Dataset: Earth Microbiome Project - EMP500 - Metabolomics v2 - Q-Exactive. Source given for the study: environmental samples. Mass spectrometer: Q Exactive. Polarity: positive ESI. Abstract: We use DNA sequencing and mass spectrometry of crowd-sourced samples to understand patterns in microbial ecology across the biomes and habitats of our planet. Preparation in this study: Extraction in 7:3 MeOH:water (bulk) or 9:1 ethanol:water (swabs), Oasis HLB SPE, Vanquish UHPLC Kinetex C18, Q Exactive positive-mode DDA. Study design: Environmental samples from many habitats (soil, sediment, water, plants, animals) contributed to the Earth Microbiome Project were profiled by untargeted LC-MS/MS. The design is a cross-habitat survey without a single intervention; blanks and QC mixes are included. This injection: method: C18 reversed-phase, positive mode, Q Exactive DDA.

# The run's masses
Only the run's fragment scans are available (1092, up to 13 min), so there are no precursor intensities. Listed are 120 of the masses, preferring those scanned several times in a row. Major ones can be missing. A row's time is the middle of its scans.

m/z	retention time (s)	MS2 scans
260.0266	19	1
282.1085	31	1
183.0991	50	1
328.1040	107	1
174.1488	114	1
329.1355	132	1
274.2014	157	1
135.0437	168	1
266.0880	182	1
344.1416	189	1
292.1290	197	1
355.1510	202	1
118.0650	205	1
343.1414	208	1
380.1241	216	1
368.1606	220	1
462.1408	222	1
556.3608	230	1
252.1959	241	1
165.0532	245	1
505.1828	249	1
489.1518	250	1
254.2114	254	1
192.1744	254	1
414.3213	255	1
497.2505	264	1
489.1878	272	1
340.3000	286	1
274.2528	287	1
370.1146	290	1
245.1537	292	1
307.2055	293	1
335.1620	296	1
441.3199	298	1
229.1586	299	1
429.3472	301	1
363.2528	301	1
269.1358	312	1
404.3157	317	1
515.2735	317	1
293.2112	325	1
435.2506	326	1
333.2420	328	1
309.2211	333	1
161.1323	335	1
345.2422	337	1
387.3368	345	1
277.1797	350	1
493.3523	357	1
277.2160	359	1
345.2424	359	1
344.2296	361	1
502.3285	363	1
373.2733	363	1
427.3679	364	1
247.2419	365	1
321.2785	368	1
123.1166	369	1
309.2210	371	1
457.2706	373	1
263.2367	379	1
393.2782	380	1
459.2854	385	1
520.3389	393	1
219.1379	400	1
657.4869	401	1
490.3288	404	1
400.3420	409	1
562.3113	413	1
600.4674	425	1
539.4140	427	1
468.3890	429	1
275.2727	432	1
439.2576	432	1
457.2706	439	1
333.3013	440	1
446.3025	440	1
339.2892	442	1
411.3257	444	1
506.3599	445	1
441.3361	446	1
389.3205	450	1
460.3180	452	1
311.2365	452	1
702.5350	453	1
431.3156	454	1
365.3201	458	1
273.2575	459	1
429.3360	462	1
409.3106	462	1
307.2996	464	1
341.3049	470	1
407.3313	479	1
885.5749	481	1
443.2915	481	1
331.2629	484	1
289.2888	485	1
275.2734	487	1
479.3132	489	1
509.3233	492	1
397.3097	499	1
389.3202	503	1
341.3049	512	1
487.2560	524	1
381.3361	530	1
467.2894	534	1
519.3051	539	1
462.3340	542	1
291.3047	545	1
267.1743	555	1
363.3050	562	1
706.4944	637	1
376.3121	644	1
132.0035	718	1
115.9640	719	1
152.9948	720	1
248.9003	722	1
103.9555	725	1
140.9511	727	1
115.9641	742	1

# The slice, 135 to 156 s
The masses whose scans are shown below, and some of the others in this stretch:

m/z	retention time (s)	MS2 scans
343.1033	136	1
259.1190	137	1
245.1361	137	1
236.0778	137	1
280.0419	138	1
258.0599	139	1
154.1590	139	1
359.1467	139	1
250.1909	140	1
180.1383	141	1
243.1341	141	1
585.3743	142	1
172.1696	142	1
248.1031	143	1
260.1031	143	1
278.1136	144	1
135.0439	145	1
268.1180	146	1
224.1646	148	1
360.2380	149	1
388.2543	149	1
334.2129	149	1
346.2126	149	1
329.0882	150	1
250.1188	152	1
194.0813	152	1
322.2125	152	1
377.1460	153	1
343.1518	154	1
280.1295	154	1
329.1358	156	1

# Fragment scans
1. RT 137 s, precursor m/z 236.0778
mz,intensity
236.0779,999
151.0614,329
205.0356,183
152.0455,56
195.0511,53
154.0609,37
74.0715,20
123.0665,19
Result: C9H10N5O3+; most likely C9H9N5O3 as [M+H]+. No structure assigned. Estimated probability 0.90.
Peak formulas, by exact mass: 236.0779 C9H10N5O3+ (precursor) | 205.0356 C8H5N4O3+ loss of CH5N | 195.0511 C7H7N4O3+ loss of C2H3N | 154.0609 C6H8N3O2+ loss of C3H2N2O | 152.0455 C6H6N3O2+ loss of C3H4N2O | 151.0614 C6H7N4O+ loss of C3H3NO2 | 123.0665 C5H7N4+ loss of C4H3NO3

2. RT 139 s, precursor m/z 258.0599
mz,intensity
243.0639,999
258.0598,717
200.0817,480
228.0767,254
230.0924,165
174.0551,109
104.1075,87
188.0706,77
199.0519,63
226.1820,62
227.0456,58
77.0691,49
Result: Comes out with scan 1, and the two masses fit one molecule, C9H9N5O3, as [M+H]+ there and [M+Na]+ here. That would make the ion C9H9N5NaO3+.

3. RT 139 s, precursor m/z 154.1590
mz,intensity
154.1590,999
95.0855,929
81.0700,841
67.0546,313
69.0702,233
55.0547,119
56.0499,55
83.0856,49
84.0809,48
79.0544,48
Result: The ion is C10H20N+. Estimated probability 1.00.
Peak formulas, by exact mass: 154.1590 C10H20N+ (precursor) | 95.0855 C7H11+ loss of C3H9N | 84.0809 C5H10N+ loss of C5H10 | 83.0856 C6H11+ loss of C4H9N | 81.0700 C6H9+ loss of C4H11N | 79.0544 C6H7+ | 69.0702 C5H9+ loss of C5H11N | 67.0546 C5H7+ loss of C5H13N | 56.0499 C3H6N+ loss of C7H14 | 55.0547 C4H7+ loss of C6H13N

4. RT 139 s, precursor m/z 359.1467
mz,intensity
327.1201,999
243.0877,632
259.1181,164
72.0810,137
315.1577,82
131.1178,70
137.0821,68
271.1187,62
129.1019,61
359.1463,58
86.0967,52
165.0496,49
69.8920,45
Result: Losses from the precursor: CH4O to 327.1201. Fragments with one fitting formula: 137.0821 C6H9N4+, 131.1178 C6H15N2O+, 129.1019 C6H13N2O+, 86.0967 C5H12N+, 72.0810 C4H10N+. No formula scored well. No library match.

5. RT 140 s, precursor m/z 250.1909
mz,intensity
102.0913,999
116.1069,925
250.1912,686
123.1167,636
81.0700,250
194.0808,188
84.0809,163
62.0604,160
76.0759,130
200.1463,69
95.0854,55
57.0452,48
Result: Candidate ion formulas, none certain: C14H24N3O+, score 0.70. Top candidate: [M+H]+ of C14H23N3O. Assuming C14H24N3O+: assigned ions: 123.1167 C9H15+, 116.1069 C6H14NO+, 102.0913 C5H12NO+, 95.0854 C7H11+, 84.0809 C5H10N+, 81.0700 C6H9+, 76.0759 C3H10NO+, 62.0604 C2H8NO+, 57.0452 C2H5N2+. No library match.

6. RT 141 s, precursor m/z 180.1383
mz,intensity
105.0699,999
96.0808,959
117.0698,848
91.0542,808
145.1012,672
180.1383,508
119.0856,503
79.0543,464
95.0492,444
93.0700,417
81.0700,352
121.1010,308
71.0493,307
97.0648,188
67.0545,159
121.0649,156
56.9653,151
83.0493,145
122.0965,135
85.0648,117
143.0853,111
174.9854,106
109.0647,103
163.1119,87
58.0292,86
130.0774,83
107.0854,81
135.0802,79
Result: The ion is C11H18NO+. Estimated probability 1.00.
Peak formulas, by exact mass: 180.1383 C11H18NO+ (precursor) | 163.1119 C11H15O+ loss of NH3 | 145.1012 C11H13+ loss of H2O + NH3 | 135.0802 C9H11O+ loss of C2H7N | 122.0965 C8H12N+ loss of C3H6O | 121.0649 C8H9O+ loss of C3H9N | 119.0856 C9H11+ loss of C2H7NO | 117.0698 C9H9+ | 109.0647 C7H9O+ loss of C4H9N | 107.0854 C8H11+ loss of C3H7NO | 105.0699 C8H9+ loss of C3H9NO | 97.0648 C6H9O+ loss of C5H9N | 96.0808 C6H10N+ loss of C5H8O | 95.0492 C6H7O+ loss of C5H11N | 93.0700 C7H9+ loss of C4H9NO | 91.0542 C7H7+ loss of C4H11NO | 85.0648 C5H9O+ loss of C6H9N | 83.0493 C5H7O+ loss of C6H11N | 81.0700 C6H9+ loss of C5H9NO | 79.0543 C6H7+ loss of C5H11NO | 71.0493 C4H7O+ loss of C7H11N | 67.0545 C5H7+ loss of C6H11NO | 58.0292 C2H4NO+ loss of C9H14

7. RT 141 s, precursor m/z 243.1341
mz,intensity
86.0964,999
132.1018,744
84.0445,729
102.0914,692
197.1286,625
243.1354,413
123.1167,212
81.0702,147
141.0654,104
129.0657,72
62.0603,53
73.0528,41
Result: The ion is C11H19N2O4+. Estimated probability 1.00.
Possible structures (probability): Pyroglutamylleucine, CC(C)CC(NC(=O)C1CCC(=O)N1)C(=O)O as [M+H]+: 22% | CC(C)CC1NC(=O)C(CCC(=O)O)NC1=O as [M+H]+: 11% | Glu-Leu, CC(C)CC(NC(=O)C(N)CCC(=O)O)C(=O)O as [M+H-H2O]+: 6% | PyroglutamylIsoleucine, CCC(C)C(NC(=O)C1CCC(=O)N1)C(=O)O as [M+H]+: 4% | something else: 57%
Peak formulas, by exact mass: 243.1354 C11H19N2O4+ (precursor) | 197.1286 C10H17N2O2+ loss of CH2O2 | 141.0654 C6H9N2O2+ loss of C5H10O2 | 132.1018 C6H14NO2+ loss of C5H5NO2 | 129.0657 C5H9N2O2+ loss of C6H10O2 | 123.1167 C9H15+ loss of C2H4N2O4 | 102.0914 C5H12NO+ loss of C6H7NO3 | 86.0964 C5H12N+ loss of C6H7NO4 | 84.0445 C4H6NO+ loss of C7H13NO3 | 81.0702 C6H9+ loss of C5H10N2O4 | 62.0603 C2H8NO+ loss of C9H11NO3

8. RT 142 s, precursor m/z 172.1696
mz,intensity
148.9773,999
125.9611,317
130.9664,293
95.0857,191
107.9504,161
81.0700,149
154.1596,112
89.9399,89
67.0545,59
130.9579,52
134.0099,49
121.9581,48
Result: The ion is C10H22NO+. A better scan would help confirm this. Much of the strong signal is not assigned to this ion.

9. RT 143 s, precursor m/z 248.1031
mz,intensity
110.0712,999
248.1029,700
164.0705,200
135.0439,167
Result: C12H14N3O3+; most likely C12H13N3O3 as [M+H]+. No structure assigned. Estimated probability 0.98.
Peak formulas, by exact mass: 248.1029 C12H14N3O3+ (precursor) | 164.0705 C9H10NO2+ loss of C3H4N2O | 135.0439 C8H7O2+ loss of C4H7N3O | 110.0712 C5H8N3+ loss of C7H6O3

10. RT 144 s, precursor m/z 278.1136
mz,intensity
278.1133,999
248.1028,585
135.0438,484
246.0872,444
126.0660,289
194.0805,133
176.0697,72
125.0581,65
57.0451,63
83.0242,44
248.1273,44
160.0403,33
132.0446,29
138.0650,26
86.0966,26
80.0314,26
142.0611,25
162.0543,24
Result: C13H16N3O4+; most likely C13H15N3O4 as [M+H]+. No structure assigned. A better scan would help confirm this. Estimated probability 0.90.
Peak formulas, by exact mass: 278.1133 C13H16N3O4+ (precursor) | 248.1028 C12H14N3O3+ loss of CH2O | 246.0872 C12H12N3O3+ loss of CH4O | 194.0805 C10H12NO3+ loss of C3H4N2O | 176.0697 C10H10NO2+ loss of C3H6N2O2 | 162.0543 C9H8NO2+ loss of C4H8N2O2 | 142.0611 C5H8N3O2+ loss of C8H8O2 | 135.0438 C8H7O2+ loss of C5H9N3O2 | 132.0446 C8H6NO+ loss of C5H10N2O3 | 126.0660 C5H8N3O+ loss of C8H8O3 | 125.0581 C5H7N3O+• | 86.0966 C5H12N+ loss of C8H4N2O4 | 83.0242 C3H3N2O+ loss of C10H13NO3 | 57.0451 C2H5N2+

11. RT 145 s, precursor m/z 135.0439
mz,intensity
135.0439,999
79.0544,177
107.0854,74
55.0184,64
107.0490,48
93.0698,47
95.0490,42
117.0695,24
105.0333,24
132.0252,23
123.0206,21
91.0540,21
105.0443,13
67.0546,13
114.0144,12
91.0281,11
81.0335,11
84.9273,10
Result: The ion is C8H7O2+. Estimated probability 1.00.
Peak formulas, by exact mass: 135.0439 C8H7O2+ (precursor) | 107.0490 C7H7O+ loss of CO | 105.0333 C7H5O+ loss of CH2O | 91.0540 C7H7+ loss of CO2 | 81.0335 C5H5O+ loss of C3H2O | 79.0544 C6H7+ loss of C2O2 | 55.0184 C3H3O+ loss of C5H4O

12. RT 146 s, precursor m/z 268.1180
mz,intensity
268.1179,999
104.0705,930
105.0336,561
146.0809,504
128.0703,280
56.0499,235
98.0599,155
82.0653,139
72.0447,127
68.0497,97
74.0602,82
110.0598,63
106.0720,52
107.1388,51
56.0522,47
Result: Tentative composition C13H18NO5+. Estimated probability 0.67.
Peak formulas, by exact mass: 268.1179 C13H18NO5+ (precursor) | 146.0809 C6H12NO3+ loss of C7H6O2 | 128.0703 C6H10NO2+ loss of C7H8O3 | 110.0598 C6H8NO+ loss of C7H10O4 | 105.0336 C7H5O+ loss of C6H13NO4 | 104.0705 C4H10NO2+ loss of C9H8O3 | 98.0599 C5H8NO+ loss of C8H10O4 | 82.0653 C5H8N+ loss of C8H10O5 | 74.0602 C3H8NO+ loss of C10H10O4 | 72.0447 C3H6NO+ loss of C10H12O4 | 68.0497 C4H6N+ | 56.0499 C3H6N+

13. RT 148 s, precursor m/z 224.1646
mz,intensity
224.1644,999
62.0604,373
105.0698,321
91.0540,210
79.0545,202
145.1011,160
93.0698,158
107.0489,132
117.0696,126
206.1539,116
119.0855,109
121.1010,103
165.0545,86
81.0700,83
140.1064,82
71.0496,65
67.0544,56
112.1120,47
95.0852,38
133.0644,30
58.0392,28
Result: The ion is C13H22NO2+. Estimated probability 0.98.
Peak formulas, by exact mass: 224.1644 C13H22NO2+ (precursor) | 206.1539 C13H20NO+ loss of H2O | 145.1011 C11H13+ | 140.1064 C8H14NO+ loss of C5H8O | 119.0855 C9H11+ loss of C4H11NO2 | 117.0696 C9H9+ | 112.1120 C7H14N+ loss of C6H8O2 | 107.0489 C7H7O+ loss of C6H15NO | 105.0698 C8H9+ loss of C5H13NO2 | 95.0852 C7H11+ loss of C6H11NO2 | 93.0698 C7H9+ loss of C6H13NO2 | 91.0540 C7H7+ loss of C6H15NO2 | 81.0700 C6H9+ loss of C7H13NO2 | 79.0545 C6H7+ loss of C7H15NO2 | 71.0496 C4H7O+ loss of C9H15NO | 67.0544 C5H7+ loss of C8H15NO2 | 62.0604 C2H8NO+ loss of C11H14O

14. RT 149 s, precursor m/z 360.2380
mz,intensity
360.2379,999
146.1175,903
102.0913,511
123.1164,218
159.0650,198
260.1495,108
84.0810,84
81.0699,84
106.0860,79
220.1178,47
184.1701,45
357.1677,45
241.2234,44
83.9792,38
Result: C18H34NO6+; most likely C18H33NO6 as [M+H]+. No structure assigned. Estimated probability 0.98.
Possible structures for C18H33NO6 [M+H]+ (probability): COC(=O)CCC(=O)OC1CC(C)(C)N(OCC(C)(C)O)C(C)(C)C1: 4% | CC(C)(O)CON1C(C)(C)CC(OC(=O)CCCC(=O)O)CC1(C)C: 3% | CC1(C)CC(O)CC(C)(C)N1CCOCCOC(=O)CCCC(=O)O (in silico): 3% | something else: 90%
Peak formulas, by exact mass: 360.2379 C18H34NO6+ (precursor) | 260.1495 C12H22NO5+ loss of C6H12O | 220.1178 C9H18NO5+ loss of C9H16O | 184.1701 C11H22NO+ loss of C7H12O5 | 159.0650 C7H11O4+ | 146.1175 C7H16NO2+ | 123.1164 C9H15+ | 106.0860 C4H12NO2+ | 102.0913 C5H12NO+ | 84.0810 C5H10N+ | 81.0699 C6H9+

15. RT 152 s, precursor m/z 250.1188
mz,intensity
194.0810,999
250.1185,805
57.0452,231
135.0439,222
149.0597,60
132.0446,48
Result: Tentative composition C12H16N3O3+. This ion alone may not settle the call. Estimated probability 0.52.
Peak formulas, by exact mass: 250.1185 C12H16N3O3+ (precursor) | 194.0810 C10H12NO3+ loss of C2H4N2 | 149.0597 C9H9O2+ loss of C3H7N3O | 135.0439 C8H7O2+ loss of C4H9N3O | 132.0446 C8H6NO+ loss of C4H10N2O2 | 57.0452 C2H5N2+ loss of C10H11NO3

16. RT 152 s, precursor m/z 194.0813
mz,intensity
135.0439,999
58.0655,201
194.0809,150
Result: The ion is C10H12NO3+. Estimated probability 0.99.
Possible structures for C10H11NO3 [M+H]+ (probability): Phenylacetylglycine, O=C(O)CNC(=O)Cc1ccccc1: 11% | something else: 89%
Peak formulas, by exact mass: 194.0809 C10H12NO3+ (precursor) | 135.0439 C8H7O2+ loss of C2H5NO | 58.0655 C3H8N+ loss of C7H4O3

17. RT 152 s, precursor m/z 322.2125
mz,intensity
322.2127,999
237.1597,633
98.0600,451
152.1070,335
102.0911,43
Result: C17H28N3O3+; most likely C17H27N3O3 as [M+H]+. No structure assigned. Estimated probability 0.73.
Peak formulas, by exact mass: 322.2127 C17H28N3O3+ (precursor) | 237.1597 C13H21N2O2+ loss of C4H7NO | 152.1070 C9H14NO+ loss of C8H14N2O2 | 102.0911 C5H12NO+ | 98.0600 C5H8NO+

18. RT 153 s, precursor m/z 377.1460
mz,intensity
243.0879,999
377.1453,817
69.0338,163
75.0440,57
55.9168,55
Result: [M+H]+ of C17H20N4O6; best candidate, uncertain: Riboflavin, Cc1cc2nc3c(=O)[nH]c(=O)nc-3n(CC(O)C(O)C(O)CO)c2cc1C. Estimated probability 0.63.
Possible structures for C17H20N4O6 [M+H]+ (probability): Riboflavin, Cc1cc2nc3c(=O)[nH]c(=O)nc-3n(CC(O)C(O)C(O)CO)c2cc1C: 63% | Cc1ccc2c(nc3c(=O)[nH]c(=O)nc-3n2CC(O)C(O)C(O)CO)c1C: 14% | Cc1cc2nc3[nH]c(=O)n(CC(O)C(O)C(O)CO)c(=O)c3nc2cc1C: 3% | something else: 20%
Peak formulas, by exact mass: 377.1453 C17H21N4O6+ (precursor) | 243.0879 C12H11N4O2+ loss of C5H10O4 | 75.0440 C3H7O2+ | 69.0338 C4H5O+

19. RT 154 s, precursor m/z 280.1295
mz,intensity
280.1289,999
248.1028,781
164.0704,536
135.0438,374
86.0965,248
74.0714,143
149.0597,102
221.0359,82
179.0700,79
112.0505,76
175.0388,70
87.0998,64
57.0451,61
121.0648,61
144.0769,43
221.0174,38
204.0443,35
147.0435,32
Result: C13H18N3O4+; most likely C13H17N3O4 as [M+H]+. No structure assigned. Estimated probability 0.71.
Peak formulas, by exact mass: 280.1289 C13H18N3O4+ (precursor) | 248.1028 C12H14N3O3+ loss of CH4O | 179.0700 C10H11O3+ loss of C3H7N3O | 175.0388 C10H7O3+ loss of C3H11N3O | 164.0704 C9H10NO2+ loss of C4H8N2O2 | 149.0597 C9H9O2+ loss of C4H9N3O2 | 147.0435 C9H7O2+ loss of C4H11N3O2 | 144.0769 C5H10N3O2+ loss of C8H8O2 | 135.0438 C8H7O2+ loss of C5H11N3O2 | 121.0648 C8H9O+ loss of C5H9N3O3 | 112.0505 C4H6N3O+ loss of C9H12O3 | 86.0965 C5H12N+ loss of C8H6N2O4 | 57.0451 C2H5N2+

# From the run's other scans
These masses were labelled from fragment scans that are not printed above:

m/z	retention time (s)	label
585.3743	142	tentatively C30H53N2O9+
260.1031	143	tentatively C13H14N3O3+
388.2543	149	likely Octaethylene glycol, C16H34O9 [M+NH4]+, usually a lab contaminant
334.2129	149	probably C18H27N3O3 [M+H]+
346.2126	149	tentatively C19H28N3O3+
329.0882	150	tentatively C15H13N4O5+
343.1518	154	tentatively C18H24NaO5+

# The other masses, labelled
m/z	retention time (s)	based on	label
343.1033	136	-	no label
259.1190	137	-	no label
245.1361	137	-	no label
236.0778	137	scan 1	probably C9H9N5O3 [M+H]+
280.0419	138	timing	probably [M+2Na-H]+ of the molecule that gives 236.0778 (C9H9N5O3)
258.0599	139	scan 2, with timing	probably [M+Na]+ of the molecule that gives 236.0778 (C9H9N5O3)
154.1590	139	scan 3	C10H20N+
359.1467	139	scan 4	no label
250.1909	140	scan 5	no label
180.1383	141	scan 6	C11H18NO+
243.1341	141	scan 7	C11H19N2O4+
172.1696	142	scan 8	probably C10H22NO+ (the spectrum may be mixed)
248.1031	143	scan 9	probably C12H13N3O3 [M+H]+
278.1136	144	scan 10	probably C13H15N3O4 [M+H]+
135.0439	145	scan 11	C8H7O2+
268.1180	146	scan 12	tentatively C13H18NO5+
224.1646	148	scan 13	C13H22NO2+
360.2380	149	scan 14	probably C18H33NO6 [M+H]+
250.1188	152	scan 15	tentatively C12H16N3O3+
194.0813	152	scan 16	C10H12NO3+
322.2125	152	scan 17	probably C17H27N3O3 [M+H]+
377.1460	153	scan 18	tentatively Riboflavin, C17H20N4O6 [M+H]+
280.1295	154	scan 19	probably C13H17N3O4 [M+H]+
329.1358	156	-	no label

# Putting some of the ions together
- At 137 s, 3 masses probably come from one molecule, C9H9N5O3: 236.0778 [M+H]+, 258.0599 [M+Na]+ and 280.0419 [M+2Na-H]+.